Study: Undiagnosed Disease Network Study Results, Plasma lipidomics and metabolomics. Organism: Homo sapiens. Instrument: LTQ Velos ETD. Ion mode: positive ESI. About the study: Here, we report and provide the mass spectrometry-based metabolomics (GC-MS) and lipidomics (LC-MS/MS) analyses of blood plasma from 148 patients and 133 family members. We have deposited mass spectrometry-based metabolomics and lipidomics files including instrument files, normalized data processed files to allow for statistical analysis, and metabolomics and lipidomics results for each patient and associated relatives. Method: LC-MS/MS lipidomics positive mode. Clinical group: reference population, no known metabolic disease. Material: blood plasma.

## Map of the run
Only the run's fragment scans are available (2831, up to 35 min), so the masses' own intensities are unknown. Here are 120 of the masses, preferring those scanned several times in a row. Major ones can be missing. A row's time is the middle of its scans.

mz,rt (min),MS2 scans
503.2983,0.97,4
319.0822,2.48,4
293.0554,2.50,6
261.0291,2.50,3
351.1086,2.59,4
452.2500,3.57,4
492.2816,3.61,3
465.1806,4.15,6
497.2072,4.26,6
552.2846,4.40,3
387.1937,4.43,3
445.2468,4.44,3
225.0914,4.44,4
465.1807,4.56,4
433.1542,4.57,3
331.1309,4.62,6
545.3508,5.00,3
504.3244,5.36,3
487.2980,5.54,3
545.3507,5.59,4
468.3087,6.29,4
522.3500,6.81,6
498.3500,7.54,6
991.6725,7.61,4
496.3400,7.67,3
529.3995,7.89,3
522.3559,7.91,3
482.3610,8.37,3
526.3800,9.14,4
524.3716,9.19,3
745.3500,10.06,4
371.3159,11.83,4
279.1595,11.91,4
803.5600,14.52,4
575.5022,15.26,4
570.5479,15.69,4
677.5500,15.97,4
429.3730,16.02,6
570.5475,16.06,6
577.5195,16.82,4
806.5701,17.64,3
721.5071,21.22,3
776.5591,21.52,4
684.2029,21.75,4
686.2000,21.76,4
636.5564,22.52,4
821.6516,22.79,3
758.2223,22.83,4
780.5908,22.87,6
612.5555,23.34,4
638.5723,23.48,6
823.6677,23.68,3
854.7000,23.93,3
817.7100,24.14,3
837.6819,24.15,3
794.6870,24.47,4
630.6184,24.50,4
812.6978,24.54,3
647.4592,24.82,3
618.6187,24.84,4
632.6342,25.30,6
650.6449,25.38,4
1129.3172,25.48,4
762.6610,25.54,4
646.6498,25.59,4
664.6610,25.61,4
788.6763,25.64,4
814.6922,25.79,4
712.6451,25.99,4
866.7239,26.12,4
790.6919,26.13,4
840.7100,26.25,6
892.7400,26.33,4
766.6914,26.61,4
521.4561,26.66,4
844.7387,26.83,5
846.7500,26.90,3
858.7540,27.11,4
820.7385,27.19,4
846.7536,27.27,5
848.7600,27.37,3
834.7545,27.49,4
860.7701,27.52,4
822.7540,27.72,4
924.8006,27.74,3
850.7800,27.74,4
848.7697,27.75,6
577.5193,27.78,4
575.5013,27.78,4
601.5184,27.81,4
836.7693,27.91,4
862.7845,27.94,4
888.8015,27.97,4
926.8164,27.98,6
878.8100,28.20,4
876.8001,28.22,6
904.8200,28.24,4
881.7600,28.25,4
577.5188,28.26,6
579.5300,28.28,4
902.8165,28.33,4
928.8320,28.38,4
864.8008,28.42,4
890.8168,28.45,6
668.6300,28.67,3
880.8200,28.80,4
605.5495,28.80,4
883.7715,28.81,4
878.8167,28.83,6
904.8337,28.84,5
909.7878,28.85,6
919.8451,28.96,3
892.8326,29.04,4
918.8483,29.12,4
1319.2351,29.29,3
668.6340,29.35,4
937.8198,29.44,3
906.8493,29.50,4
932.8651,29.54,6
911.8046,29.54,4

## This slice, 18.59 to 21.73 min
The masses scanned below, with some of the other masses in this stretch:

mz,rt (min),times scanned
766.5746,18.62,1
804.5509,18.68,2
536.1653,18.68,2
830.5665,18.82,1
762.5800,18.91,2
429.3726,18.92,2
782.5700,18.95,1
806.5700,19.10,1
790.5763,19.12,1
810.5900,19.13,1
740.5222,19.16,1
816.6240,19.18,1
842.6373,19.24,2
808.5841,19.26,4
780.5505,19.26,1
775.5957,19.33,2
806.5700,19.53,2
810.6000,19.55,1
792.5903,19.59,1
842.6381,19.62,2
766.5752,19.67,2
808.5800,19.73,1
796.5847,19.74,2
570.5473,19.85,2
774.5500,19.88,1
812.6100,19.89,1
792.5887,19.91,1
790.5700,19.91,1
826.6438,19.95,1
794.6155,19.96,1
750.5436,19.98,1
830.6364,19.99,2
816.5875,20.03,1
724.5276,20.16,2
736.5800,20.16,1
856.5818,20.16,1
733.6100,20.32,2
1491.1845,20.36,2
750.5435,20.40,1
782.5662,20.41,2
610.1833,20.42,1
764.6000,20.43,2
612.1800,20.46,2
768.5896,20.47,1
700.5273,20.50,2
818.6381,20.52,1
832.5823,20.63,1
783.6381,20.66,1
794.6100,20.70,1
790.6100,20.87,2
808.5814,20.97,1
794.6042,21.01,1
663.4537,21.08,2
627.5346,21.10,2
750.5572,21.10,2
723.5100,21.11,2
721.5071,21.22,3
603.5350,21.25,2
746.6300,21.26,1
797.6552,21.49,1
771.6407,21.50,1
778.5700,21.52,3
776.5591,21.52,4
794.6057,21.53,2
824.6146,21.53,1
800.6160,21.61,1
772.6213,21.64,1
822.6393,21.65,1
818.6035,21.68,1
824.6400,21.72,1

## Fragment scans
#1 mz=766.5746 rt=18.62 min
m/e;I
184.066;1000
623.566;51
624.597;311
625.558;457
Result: Best ion formula, uncertain: C44H81NO7P+.

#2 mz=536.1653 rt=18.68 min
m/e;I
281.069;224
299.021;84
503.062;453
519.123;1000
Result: Reads as siloxane background ion. This scan alone may not settle the call. Confidence 0.93.

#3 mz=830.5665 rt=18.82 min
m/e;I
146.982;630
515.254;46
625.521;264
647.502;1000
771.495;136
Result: Ion C46H82NNaO8P+, likely [M+Na]+ of C46H82NO8P; structure open. Confidence 0.78. Likely class: Glycerophospholipids.
Annotated peaks: 146.982 C2H5NaO4P+; 515.254 C27H41NaO6P+; 771.495 C43H73NaO8P+ (C3H9N lost)

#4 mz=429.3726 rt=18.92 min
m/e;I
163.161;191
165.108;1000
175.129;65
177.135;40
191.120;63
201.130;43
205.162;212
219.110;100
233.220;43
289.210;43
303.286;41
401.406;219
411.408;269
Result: Ion formula C29H49O2+; adduct and structure open. This scan alone may not settle the call. Much of the strong signal is not assigned to this ion.

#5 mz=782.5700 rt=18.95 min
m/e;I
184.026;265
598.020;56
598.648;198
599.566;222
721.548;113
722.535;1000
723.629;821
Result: Best ion formula, uncertain: C44H81NO8P+. Much of the strong signal is not assigned to this ion.

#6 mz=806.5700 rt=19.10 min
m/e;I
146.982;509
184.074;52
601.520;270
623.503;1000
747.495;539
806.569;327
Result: Likely the lipid PC 36:3 (C44H82NO8P, [M+Na]+). Confidence 0.83.
Annotated peaks: 146.982 C2H5NaO4P+; 747.495 C41H73NaO8P+ (C3H9N lost); 806.569 precursor

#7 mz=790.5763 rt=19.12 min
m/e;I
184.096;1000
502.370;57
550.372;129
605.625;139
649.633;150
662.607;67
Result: Best ion formula, uncertain: C46H81NO7P+. This scan alone may not settle the call.

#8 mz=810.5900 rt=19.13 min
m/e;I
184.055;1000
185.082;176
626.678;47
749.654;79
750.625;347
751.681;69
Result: Best ion formula, uncertain: C46H83NO8P+. What was isolated is the M+2 isotope of that ion.

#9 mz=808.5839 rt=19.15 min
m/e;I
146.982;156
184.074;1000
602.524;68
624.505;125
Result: Tentatively the lipid PC 38:5 (C46H82NO8P, [M+H]+). Confidence 0.56.
Annotated peaks: 184.074 C5H15NO4P+

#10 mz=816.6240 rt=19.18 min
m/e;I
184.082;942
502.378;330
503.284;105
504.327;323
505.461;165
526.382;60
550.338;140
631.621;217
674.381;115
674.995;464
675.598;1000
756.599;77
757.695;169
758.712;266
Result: Best ion formula, uncertain: C44H87N3O8P+. This ion alone may not settle the call.

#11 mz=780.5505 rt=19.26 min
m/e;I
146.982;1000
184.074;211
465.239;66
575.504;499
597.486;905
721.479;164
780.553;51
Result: Ion C42H80NNaO8P+, likely [M+Na]+ of C42H80NO8P; structure open. Confidence 0.83.
Annotated peaks: 146.982 C2H5NaO4P+; 465.239 C23H39NaO6P+; 721.479 C39H71NaO8P+ (C3H9N lost); 780.553 precursor

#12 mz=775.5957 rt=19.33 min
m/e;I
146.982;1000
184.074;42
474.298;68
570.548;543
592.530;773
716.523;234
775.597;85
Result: Comes out with scan 11, and the two masses fit one molecule, C42H80NO8P, as [M+Na]+ there and [M+NH4]+ here. That would make the ion C42H84N2O8P+.
Annotated peaks: 184.074 C5H15NO4P+; 474.298 C24H45NO6P+; 570.548 C35H72NO4+; 592.530 C37H70NO4+; 716.523 C39H75NO8P+ (C3H9N lost); 775.597 precursor

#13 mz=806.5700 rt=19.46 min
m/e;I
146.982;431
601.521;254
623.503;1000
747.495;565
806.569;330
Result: Likely the lipid PC 36:3 (C44H82NO8P, [M+Na]+). Confidence 0.84.
Annotated peaks: 146.982 C2H5NaO4P+; 601.521 C39H69O4+; 747.495 C41H73NaO8P+ (C3H9N lost); 806.569 precursor

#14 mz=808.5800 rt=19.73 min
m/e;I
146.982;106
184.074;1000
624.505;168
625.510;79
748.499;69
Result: Tentatively the lipid PC 38:5 (C46H82NO8P, [M+H]+). Confidence 0.56.
Annotated peaks: 184.074 C5H15NO4P+

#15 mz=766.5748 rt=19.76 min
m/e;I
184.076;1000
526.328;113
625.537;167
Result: Best ion formula, uncertain: C44H81NO7P+. Confidence 0.88. Likely class: Glycerophospholipids. This scan alone may not settle the call.
Annotated peaks: 184.076 C12H10NO+; 526.328 C28H49NO6P+

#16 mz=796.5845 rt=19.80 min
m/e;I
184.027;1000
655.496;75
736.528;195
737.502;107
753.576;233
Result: Best ion formula, uncertain: C45H83NO8P+. This scan alone may not settle the call.

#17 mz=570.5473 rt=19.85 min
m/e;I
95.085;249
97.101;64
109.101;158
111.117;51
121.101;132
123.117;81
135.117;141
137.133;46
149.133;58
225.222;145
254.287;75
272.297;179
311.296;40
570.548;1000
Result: Small ions: 149.133 C11H17+, 137.133 C10H17+, 135.117 C10H15+, 123.117 C9H15+, 121.101 C9H13+, 111.117 C8H15+, 109.101 C8H13+, 97.101 C7H13+, 95.085 C7H11+.

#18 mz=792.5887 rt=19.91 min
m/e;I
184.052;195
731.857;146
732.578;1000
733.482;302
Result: Best ion formula, uncertain: C46H83NO7P+. This scan alone may not settle the call.

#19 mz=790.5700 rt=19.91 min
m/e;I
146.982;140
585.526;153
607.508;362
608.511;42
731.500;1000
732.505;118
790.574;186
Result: Ion C44H82NNaO7P+, likely [M+Na]+ of C44H82NO7P; structure open. Confidence 0.77. Likely class: Glycerophospholipids.
Annotated peaks: 146.982 C2H5NaO4P+; 585.526 C39H69O3+; 731.500 C41H73NaO7P+ (C3H9N lost); 790.574 precursor

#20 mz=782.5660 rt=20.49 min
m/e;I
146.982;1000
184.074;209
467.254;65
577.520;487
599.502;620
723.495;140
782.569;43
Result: [M+Na]+ of PC 34:1, C42H82NO8P. Confidence 0.97.
Annotated peaks: 146.982 C2H5NaO4P+; 467.254 C23H41NaO6P+; 723.495 C39H73NaO8P+ (C3H9N lost); 782.569 precursor

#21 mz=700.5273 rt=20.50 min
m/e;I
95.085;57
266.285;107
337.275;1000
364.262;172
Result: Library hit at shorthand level: PE O-34:3 | C39H74NO7P | [M+H]+. (ether phosphatidylethanolamine).
Annotated peaks: 95.085 C7H11+; 266.285 C18H36N+; 337.275 C21H37O3+; 364.262 C18H39NO4P+

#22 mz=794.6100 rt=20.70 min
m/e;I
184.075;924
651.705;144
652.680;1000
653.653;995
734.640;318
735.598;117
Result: Level 3: PC O-38:5 | C46H84NO7P | [M+H]+.

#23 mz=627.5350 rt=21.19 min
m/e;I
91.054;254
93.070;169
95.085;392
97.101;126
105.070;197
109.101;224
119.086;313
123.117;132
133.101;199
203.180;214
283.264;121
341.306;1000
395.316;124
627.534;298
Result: Ion C41H71O4+, likely [M+H-H2O]+ of C41H72O5; structure open. Confidence 0.95. Likely class: Glycerolipids.
Annotated peaks: 91.054 C7H7+; 93.070 C7H9+; 95.085 C7H11+; 97.101 C7H13+; 105.070 C8H9+; 109.101 C8H13+; 119.086 C9H11+; 123.117 C9H15+; 133.101 C10H13+; 203.180 C15H23+; 283.264 C18H35O2+; 341.306 C21H41O3+; 395.316 C24H43O4+; 627.534 precursor

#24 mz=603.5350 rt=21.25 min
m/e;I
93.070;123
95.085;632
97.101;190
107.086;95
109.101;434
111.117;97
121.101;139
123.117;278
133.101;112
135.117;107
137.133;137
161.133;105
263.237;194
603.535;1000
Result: Ion C39H71O4+, likely [M+H-H2O]+ of C39H72O5; structure open. Confidence 0.92.
Annotated peaks: 93.070 C7H9+; 95.085 C7H11+; 97.101 C7H13+; 107.086 C8H11+; 109.101 C8H13+; 111.117 C8H15+; 121.101 C9H13+; 123.117 C9H15+; 133.101 C10H13+; 135.117 C10H15+; 137.133 C10H17+; 161.133 C12H17+; 263.237 C18H31O+; 603.535 precursor

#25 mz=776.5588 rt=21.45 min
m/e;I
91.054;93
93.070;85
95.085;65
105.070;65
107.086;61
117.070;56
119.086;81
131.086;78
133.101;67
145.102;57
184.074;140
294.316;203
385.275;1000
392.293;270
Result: Ion formula C45H79NO7P+; adduct and structure open. Confidence 1.00. Likely class: Glycerophospholipids.
Annotated peaks: 91.054 C7H7+; 93.070 C7H9+; 95.085 C7H11+; 105.070 C8H9+; 107.086 C8H11+; 117.070 C9H9+; 119.086 C9H11+; 131.086 C10H11+; 133.101 C10H13+; 145.102 C11H13+; 184.074 C5H15NO4P+; 294.316 C20H40N+; 385.275 C25H37O3+

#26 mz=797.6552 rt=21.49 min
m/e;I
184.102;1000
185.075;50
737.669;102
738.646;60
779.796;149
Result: Tentatively the lipid SM 41:3;O2 (C46H89N2O6P, [M+H]+). This scan alone may not settle the call. Confidence 0.64.

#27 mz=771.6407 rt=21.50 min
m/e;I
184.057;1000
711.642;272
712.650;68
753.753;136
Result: Best ion formula, uncertain: C44H88N2O6P+. This scan alone may not settle the call. Much of the strong signal is not assigned to this ion.

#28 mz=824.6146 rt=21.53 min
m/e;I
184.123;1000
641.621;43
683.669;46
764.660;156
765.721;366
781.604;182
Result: Best ion formula, uncertain: C47H87NO8P+. This scan alone may not settle the call.

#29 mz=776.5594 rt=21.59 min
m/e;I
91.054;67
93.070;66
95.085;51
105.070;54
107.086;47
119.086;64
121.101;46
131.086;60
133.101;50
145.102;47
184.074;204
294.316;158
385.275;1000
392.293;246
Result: Ion formula C45H79NO7P+; adduct and structure open. Confidence 1.00. Likely class: Glycerophospholipids.
Annotated peaks: 91.054 C7H7+; 93.070 C7H9+; 95.085 C7H11+; 105.070 C8H9+; 107.086 C8H11+; 119.086 C9H11+; 121.101 C9H13+; 131.086 C10H11+; 133.101 C10H13+; 145.102 C11H13+; 184.074 C5H15NO4P+; 294.316 C20H40N+; 385.275 C25H37O3+

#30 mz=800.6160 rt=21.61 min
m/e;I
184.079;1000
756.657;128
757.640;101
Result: Best ion formula, uncertain: C45H87NO8P+. Much of the strong signal is not assigned to this ion.

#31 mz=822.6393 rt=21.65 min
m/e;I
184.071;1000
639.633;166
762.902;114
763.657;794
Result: Best ion formula, uncertain: C48H89NO7P+.

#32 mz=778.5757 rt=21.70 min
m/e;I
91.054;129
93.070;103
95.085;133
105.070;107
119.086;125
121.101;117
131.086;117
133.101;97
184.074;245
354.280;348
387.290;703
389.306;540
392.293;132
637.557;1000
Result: Ion formula C45H81NO7P+; adduct and structure open. Confidence 1.00. Likely class: Glycerophospholipids.
Annotated peaks: 91.054 C7H7+; 93.070 C7H9+; 95.085 C7H11+; 105.070 C8H9+; 119.086 C9H11+; 121.101 C9H13+; 131.086 C10H11+; 133.101 C10H13+; 184.074 C5H15NO4P+; 354.280 C24H36NO+; 387.290 C25H39O3+; 389.306 C25H41O3+; 392.293 C20H43NO4P+; 637.557 C43H73O3+

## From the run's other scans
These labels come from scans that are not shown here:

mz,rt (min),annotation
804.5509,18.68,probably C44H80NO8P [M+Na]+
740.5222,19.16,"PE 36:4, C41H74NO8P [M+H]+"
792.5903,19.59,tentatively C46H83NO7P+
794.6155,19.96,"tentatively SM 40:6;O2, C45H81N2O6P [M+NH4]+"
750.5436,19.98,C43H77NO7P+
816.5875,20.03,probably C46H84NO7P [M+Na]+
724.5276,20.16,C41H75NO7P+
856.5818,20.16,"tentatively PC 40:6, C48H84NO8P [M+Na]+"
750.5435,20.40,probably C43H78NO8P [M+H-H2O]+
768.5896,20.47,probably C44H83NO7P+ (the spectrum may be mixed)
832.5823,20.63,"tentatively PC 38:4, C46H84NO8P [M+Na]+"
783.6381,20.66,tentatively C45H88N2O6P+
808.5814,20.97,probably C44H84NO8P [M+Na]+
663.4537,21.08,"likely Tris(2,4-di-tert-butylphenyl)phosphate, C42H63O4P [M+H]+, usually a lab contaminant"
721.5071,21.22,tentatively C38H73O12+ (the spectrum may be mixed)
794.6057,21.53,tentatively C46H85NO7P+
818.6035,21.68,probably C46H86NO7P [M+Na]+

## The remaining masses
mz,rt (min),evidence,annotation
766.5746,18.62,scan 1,tentatively C44H81NO7P+
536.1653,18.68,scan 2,probably a siloxane background ion
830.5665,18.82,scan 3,probably C46H82NO8P [M+Na]+
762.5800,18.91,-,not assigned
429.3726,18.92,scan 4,probably C29H49O2+ (the spectrum may be mixed)
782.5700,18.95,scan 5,tentatively C44H81NO8P+ (the spectrum may be mixed)
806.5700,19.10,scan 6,"likely PC 36:3, C44H82NO8P [M+Na]+"
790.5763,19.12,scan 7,tentatively C46H81NO7P+
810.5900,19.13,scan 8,perhaps an isotope peak of C46H83NO8P+
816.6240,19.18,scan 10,tentatively C44H87N3O8P+
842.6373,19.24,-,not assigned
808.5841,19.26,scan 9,"tentatively PC 38:5, C46H82NO8P [M+H]+"
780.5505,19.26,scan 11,probably C42H80NO8P [M+Na]+
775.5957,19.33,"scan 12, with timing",probably [M+NH4]+ of the molecule that gives 780.5505 (C42H80NO8P)
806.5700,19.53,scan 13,"likely PC 36:3, C44H82NO8P [M+Na]+"
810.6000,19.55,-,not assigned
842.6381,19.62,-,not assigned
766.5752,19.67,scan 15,tentatively C44H81NO7P+
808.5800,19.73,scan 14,"tentatively PC 38:5, C46H82NO8P [M+H]+"
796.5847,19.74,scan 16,tentatively C45H83NO8P+
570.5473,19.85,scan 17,not assigned
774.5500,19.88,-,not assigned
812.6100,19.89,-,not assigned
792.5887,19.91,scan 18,tentatively C46H83NO7P+
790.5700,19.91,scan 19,probably C44H82NO7P [M+Na]+
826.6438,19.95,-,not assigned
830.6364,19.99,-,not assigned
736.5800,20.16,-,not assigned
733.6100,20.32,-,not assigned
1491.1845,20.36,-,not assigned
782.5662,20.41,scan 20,"PC 34:1, C42H82NO8P [M+Na]+"
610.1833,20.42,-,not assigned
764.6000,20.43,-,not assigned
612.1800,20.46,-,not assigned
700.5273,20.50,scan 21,"putatively PE O-34:3, C39H74NO7P [M+H]+"
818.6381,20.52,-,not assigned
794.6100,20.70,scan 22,"PC O-38:5, C46H84NO7P [M+H]+"
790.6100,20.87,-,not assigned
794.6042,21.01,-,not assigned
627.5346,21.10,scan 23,probably C41H72O5 [M+H-H2O]+
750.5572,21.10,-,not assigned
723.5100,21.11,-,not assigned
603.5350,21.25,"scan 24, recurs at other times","probably C39H72O5 [M+H-H2O]+ (perhaps background, or a peak's tail)"
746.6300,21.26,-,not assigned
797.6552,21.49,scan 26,"tentatively SM 41:3;O2, C46H89N2O6P [M+H]+"
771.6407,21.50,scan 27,tentatively C44H88N2O6P+ (the spectrum may be mixed)
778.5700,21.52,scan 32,C45H81NO7P+
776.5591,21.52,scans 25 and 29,C45H79NO7P+
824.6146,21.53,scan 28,tentatively C47H87NO8P+
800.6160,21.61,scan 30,tentatively C45H87NO8P+ (the spectrum may be mixed)
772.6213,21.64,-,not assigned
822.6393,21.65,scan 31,tentatively C48H89NO7P+
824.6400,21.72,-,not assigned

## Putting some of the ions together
- At 19.26 min, 2 masses probably come from one molecule, C42H80NO8P: 780.5505 [M+Na]+ and 775.5957 [M+NH4]+.